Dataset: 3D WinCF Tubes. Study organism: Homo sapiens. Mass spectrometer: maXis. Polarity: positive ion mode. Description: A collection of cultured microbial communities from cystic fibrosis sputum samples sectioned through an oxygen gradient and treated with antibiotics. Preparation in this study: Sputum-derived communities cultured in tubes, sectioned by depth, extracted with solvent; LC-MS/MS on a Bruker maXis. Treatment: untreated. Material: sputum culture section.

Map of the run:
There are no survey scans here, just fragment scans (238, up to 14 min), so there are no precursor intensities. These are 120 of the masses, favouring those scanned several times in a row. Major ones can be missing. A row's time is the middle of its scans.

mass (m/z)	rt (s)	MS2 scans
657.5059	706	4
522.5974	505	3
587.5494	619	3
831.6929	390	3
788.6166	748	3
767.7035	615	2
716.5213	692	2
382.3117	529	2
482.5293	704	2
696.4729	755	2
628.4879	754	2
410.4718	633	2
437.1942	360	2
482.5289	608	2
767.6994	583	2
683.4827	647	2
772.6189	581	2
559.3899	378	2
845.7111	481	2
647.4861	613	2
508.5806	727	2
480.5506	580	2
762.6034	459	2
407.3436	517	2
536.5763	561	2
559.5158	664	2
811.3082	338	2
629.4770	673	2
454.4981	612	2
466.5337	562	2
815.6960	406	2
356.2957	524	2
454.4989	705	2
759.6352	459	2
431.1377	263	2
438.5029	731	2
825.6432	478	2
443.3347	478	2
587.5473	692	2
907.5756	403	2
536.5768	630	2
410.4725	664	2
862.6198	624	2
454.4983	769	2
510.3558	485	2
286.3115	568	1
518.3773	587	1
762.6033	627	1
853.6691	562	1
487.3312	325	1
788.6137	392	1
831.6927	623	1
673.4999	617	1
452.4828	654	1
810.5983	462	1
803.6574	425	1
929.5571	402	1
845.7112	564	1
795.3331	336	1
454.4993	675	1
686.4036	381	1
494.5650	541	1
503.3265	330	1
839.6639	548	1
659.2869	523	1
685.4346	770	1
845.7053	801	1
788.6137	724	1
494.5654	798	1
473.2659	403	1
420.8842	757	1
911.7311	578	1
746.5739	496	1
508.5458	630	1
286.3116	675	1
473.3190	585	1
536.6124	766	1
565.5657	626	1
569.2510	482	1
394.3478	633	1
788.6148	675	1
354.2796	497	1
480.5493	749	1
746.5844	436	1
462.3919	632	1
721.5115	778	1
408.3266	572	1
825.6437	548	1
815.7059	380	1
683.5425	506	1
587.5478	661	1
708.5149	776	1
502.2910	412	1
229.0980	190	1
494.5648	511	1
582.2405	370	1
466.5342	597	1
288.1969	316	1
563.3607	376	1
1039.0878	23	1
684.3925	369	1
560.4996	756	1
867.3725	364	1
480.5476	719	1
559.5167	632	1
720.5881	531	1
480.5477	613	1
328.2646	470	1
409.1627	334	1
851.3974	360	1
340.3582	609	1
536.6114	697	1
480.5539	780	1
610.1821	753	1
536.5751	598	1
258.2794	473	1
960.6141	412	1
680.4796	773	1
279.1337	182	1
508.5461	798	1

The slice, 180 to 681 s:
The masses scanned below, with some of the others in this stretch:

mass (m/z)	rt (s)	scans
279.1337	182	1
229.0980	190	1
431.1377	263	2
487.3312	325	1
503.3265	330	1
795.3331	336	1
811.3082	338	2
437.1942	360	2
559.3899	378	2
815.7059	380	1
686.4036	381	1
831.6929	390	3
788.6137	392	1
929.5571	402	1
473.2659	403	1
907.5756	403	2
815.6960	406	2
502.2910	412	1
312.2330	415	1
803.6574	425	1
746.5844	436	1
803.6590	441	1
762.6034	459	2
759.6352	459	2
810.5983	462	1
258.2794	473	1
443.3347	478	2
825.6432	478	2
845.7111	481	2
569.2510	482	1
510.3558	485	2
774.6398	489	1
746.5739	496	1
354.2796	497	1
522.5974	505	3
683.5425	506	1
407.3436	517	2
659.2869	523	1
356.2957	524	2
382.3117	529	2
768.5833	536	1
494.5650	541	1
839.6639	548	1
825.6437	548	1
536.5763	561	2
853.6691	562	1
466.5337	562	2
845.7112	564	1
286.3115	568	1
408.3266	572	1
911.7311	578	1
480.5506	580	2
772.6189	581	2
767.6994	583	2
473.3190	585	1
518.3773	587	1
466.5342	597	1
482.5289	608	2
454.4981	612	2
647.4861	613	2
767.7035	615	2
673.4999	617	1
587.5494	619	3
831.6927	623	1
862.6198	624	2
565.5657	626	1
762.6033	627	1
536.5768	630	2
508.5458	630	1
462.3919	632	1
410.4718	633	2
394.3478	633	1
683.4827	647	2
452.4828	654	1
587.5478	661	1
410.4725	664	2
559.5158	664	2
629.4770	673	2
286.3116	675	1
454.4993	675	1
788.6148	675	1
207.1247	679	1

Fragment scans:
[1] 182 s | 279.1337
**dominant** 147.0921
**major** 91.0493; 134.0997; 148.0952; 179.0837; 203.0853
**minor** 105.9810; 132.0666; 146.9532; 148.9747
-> C14H19N2O4+; most likely C14H18N2O4 as [M+H]+. No structure assigned. (p = 0.90). Likely class: Nucleoside and nucleotide analogues.
Fragment ions:
91.0493: C2H7N2O2+ (C12H12O2 lost)
147.0921: C9H11N2+ (C5H8O4 lost)
Candidates for C14H18N2O4 [M+H]+, with the chance of each:
alpha-ribazole, Cc1cc2ncn(C3OC(CO)C(O)C3O)c2cc1C (0.49)
none of these (0.51)

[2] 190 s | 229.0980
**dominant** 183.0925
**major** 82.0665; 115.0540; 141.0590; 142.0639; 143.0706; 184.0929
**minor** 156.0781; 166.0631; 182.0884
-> C13H13N2O2+; most likely C13H12N2O2 as [M+H]+. No structure assigned. (p = 0.71).
Fragment ions:
115.0540: C9H7+ (C4H6N2O2 lost)
142.0639: C10H8N+ (C3H5NO2 lost)
166.0631: C12H8N+ (CH5NO2 lost)
183.0925: C12H11N2+ (CH2O2 lost)

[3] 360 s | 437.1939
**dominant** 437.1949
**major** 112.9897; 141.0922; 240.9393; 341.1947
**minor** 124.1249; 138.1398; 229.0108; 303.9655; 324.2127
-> Best ion formula, uncertain: C24H30NaO6+. This scan alone may not settle the call.

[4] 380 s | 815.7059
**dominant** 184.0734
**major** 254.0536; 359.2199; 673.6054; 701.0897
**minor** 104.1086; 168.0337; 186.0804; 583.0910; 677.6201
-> Best ion formula, uncertain: C47H96N2O6P+. This scan alone may not settle the call.

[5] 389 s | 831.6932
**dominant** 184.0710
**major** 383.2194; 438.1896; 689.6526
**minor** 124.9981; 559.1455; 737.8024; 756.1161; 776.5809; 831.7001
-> Best ion formula, uncertain: C47H96N2O7P+.

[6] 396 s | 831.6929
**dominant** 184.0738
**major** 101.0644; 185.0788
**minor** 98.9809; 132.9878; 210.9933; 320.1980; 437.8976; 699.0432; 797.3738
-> Best ion formula, uncertain: C47H96N2O7P+. This scan alone may not settle the call.

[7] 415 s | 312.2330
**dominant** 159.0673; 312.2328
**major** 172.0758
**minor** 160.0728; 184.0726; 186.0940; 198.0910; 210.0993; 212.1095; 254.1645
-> C21H30NO+; most likely C21H29NO as [M+H]+. No structure assigned. (p = 0.83). Likely class: Quinolines and derivatives.
Fragment ions:
172.0758: C11H10NO+ (C10H20 lost)
198.0910: C13H12NO+ (C8H18 lost)
312.2328: C21H30NO+ precursor

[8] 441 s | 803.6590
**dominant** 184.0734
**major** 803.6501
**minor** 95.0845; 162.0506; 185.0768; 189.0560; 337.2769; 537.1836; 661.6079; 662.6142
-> Best ion formula, uncertain: C45H92N2O7P+. This scan alone may not settle the call. (p = 0.79).
Fragment ions:
95.0845: C7H11+
184.0734: C5H15NO4P+
662.6142: C39H85NO4P+ (C6H7NO3 lost)

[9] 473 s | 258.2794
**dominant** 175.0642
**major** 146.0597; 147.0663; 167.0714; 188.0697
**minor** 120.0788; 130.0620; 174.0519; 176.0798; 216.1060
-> No formula scored well. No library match.

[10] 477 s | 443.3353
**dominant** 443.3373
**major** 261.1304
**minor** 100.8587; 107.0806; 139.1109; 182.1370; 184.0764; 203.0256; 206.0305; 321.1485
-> Low-mass fragments fit 107.0806 C3H11N2O2+. No formula scored well. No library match.

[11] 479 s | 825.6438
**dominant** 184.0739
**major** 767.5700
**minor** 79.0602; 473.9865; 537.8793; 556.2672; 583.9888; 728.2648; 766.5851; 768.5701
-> Best ion formula, uncertain: C47H90N2O7P+.
Fragment ions:
767.5700: C43H80N2O7P+ (C4H10 lost)

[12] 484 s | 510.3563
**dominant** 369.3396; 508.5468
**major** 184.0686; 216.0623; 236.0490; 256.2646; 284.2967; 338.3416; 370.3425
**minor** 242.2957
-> Best ion formula, uncertain: C25H53NO7P+.

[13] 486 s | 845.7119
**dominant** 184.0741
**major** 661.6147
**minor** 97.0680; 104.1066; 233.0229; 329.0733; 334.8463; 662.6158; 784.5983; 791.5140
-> Probably PC O-40:2, C48H94NO7P, as [M+NH4]+. (p = 0.75).
Fragment ions:
104.1066: C5H14NO+
661.6147: C43H81O4+

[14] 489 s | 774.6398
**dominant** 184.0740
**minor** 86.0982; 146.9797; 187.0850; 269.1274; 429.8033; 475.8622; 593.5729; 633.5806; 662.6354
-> A weak lead: PC O-36:1, C44H88NO7P, [M+H]+. (p = 0.58).
Fragment ions:
269.1274: C14H22O3P+
633.5806: C41H77O4+

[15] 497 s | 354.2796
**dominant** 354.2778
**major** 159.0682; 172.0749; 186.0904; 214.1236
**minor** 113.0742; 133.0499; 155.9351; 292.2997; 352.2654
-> Formula candidates: C24H36NO+ 0.65. If right, neutral C24H35NO, [M+H]+. Assuming C24H36NO+: fragments: 214.1236 C14H16NO+, 186.0904 C12H12NO+, 172.0749 C11H10NO+. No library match.

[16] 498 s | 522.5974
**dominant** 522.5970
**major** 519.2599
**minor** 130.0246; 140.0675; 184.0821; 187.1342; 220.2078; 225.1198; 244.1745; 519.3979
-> Best ion formula, uncertain: C36H76N+.

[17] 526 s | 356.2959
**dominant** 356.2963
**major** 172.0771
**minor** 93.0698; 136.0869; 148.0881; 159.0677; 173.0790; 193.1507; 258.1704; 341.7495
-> Best ion formula, uncertain: C24H38NO+. This scan alone may not settle the call.

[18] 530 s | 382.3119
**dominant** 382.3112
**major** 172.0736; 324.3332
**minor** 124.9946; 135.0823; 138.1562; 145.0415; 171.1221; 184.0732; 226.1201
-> Best ion formula, uncertain: C26H40NO+. This scan alone may not settle the call.

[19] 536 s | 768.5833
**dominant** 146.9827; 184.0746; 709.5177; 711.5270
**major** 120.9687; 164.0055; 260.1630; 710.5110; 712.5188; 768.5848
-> Precursor loses C4H8 to 712.5188. No formula scored well. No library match.

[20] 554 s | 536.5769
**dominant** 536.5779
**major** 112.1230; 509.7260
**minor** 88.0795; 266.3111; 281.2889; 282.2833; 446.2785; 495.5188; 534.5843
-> Best ion formula, uncertain: C36H74NO+. This scan alone may not settle the call. Some main peaks are unassigned, so the spectrum may be mixed.

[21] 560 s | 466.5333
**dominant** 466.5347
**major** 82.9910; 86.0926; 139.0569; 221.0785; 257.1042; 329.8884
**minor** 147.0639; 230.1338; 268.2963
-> Best ion formula, uncertain: C32H68N+. This scan alone may not settle the call. Some main peaks are unassigned, so the spectrum may be mixed.

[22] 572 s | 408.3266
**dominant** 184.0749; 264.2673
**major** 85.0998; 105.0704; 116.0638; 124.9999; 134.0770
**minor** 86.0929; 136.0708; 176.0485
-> Best ion formula, uncertain: C21H47NO4P+. This scan alone may not settle the call.

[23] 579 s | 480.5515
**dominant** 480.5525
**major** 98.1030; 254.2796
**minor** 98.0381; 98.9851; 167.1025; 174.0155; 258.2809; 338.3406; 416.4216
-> Best ion formula, uncertain: C33H70N+. This scan alone may not settle the call. Some main peaks are unassigned, so the spectrum may be mixed.

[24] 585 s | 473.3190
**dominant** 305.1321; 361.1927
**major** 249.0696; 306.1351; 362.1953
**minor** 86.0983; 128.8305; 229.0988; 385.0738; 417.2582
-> Composition C29H46O3P+; not identified further. This scan alone may not settle the call.

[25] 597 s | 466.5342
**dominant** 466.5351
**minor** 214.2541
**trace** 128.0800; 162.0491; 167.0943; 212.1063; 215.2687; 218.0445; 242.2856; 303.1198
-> Best ion formula, uncertain: C32H68N+.

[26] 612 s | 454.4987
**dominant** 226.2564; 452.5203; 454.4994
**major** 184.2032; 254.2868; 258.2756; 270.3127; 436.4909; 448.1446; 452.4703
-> Best ion formula, uncertain: C30H64NO+. This scan alone may not settle the call. Some main peaks are unassigned, so the spectrum may be mixed.

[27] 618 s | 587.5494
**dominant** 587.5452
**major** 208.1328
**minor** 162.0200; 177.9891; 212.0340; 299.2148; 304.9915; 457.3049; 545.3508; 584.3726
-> Composition C36H72N2NaO2+; not identified further. Another ion of the same compound would help confirm this.

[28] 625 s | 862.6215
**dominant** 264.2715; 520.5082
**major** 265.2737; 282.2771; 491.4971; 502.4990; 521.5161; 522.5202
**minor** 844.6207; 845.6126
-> Probably Hex2Cer 34:1;O2, C46H87NO13, as [M+H]+. (p = 0.89).
Fragment ions:
282.2771: C18H36NO+
502.4990: C34H64NO+
520.5082: C34H66NO2+
522.5202: C34H68NO2+

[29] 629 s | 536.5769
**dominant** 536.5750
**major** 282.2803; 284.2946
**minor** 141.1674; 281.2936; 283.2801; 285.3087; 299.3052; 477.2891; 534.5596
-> Best ion formula, uncertain: C36H74NO+.

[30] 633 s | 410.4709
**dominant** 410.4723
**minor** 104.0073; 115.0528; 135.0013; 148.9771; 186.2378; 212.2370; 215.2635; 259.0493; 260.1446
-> Best ion formula, uncertain: C28H60N+. This scan alone may not settle the call.

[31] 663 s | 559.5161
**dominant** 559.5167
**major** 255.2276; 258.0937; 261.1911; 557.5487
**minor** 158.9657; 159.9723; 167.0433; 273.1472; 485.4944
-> Best ion formula, uncertain: C34H68N2NaO2+. Another ion of the same compound would help confirm this.

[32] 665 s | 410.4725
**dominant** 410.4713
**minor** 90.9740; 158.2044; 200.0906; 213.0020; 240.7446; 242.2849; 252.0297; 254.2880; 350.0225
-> Best ion formula, uncertain: C28H60N+. This scan alone may not settle the call.

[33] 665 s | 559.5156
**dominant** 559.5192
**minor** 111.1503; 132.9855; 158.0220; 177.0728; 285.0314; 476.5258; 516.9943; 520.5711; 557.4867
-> Best ion formula, uncertain: C34H68N2NaO2+. Another ion of the same compound would help confirm this.

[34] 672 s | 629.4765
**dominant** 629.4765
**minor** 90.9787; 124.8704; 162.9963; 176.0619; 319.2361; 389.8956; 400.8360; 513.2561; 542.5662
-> Best ion formula, uncertain: C37H66NaO6+. Another ion of the same compound would help confirm this.

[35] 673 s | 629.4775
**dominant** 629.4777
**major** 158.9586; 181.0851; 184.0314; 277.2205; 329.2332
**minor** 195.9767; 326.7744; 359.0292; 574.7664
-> Best ion formula, uncertain: C37H66NaO6+. Another ion of the same compound would help confirm this.

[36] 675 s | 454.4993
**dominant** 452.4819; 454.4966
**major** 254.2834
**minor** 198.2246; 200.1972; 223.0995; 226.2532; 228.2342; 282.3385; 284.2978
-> Best ion formula, uncertain: C30H64NO+. This scan alone may not settle the call.

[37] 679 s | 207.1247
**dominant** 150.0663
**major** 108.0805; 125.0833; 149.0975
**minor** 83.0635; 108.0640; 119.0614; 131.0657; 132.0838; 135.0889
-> Best ion formula, uncertain: C10H15N4O+. This spectrum alone may not be enough to confirm it.

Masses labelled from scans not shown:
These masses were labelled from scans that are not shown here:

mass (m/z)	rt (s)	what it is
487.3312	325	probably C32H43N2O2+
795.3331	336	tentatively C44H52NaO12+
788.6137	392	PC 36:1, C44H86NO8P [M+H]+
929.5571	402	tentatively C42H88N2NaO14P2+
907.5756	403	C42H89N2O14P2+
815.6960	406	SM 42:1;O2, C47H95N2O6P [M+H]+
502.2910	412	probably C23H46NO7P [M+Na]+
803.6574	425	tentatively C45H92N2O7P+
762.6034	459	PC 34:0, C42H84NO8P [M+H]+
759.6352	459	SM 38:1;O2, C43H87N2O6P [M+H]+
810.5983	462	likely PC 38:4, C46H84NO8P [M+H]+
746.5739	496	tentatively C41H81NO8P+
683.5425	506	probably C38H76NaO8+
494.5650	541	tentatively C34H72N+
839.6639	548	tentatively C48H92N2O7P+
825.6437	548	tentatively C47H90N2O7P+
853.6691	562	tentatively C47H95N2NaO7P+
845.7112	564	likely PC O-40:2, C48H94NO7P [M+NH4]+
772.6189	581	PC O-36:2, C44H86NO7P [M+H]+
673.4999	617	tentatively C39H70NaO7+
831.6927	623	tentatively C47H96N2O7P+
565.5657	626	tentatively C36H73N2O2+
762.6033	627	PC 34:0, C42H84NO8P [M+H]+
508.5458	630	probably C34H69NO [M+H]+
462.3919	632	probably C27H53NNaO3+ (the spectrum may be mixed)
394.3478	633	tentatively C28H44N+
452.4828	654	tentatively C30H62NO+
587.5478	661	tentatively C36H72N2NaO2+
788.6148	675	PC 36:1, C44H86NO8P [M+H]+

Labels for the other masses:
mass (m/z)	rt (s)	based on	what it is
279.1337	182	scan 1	probably C14H18N2O4 [M+H]+
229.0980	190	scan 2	probably C13H12N2O2 [M+H]+
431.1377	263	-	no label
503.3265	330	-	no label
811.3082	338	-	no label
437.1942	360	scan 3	tentatively C24H30NaO6+
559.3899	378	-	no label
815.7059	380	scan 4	tentatively C47H96N2O6P+
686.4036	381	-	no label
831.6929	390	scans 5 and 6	tentatively C47H96N2O7P+
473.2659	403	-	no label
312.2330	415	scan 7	probably C21H29NO [M+H]+
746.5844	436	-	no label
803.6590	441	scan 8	tentatively C45H92N2O7P+
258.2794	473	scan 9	no label
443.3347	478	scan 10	no label
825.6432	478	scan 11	tentatively C47H90N2O7P+
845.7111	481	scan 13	likely PC O-40:2, C48H94NO7P [M+NH4]+
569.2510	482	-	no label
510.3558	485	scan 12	tentatively C25H53NO7P+
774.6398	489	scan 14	tentatively PC O-36:1, C44H88NO7P [M+H]+
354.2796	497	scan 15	no label
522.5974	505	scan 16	tentatively C36H76N+
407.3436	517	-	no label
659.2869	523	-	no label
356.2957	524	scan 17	tentatively C24H38NO+
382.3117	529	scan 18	tentatively C26H40NO+
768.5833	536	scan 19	no label
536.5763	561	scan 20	tentatively C36H74NO+ (the spectrum may be mixed)
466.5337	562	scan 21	tentatively C32H68N+ (the spectrum may be mixed)
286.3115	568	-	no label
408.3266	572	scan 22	tentatively C21H47NO4P+
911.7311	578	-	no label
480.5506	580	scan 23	tentatively C33H70N+ (the spectrum may be mixed)
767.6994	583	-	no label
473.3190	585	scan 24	probably C29H46O3P+
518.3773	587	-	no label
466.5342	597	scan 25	tentatively C32H68N+
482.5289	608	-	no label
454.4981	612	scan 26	tentatively C30H64NO+ (the spectrum may be mixed)
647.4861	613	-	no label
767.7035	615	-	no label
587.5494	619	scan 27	probably C36H72N2NaO2+
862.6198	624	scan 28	likely Hex2Cer 34:1;O2, C46H87NO13 [M+H]+
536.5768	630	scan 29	tentatively C36H74NO+
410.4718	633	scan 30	tentatively C28H60N+
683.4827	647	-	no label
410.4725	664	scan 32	tentatively C28H60N+
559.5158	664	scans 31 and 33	tentatively C34H68N2NaO2+
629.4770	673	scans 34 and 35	tentatively C37H66NaO6+
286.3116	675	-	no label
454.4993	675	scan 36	tentatively C30H64NO+
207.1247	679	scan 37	tentatively C10H15N4O+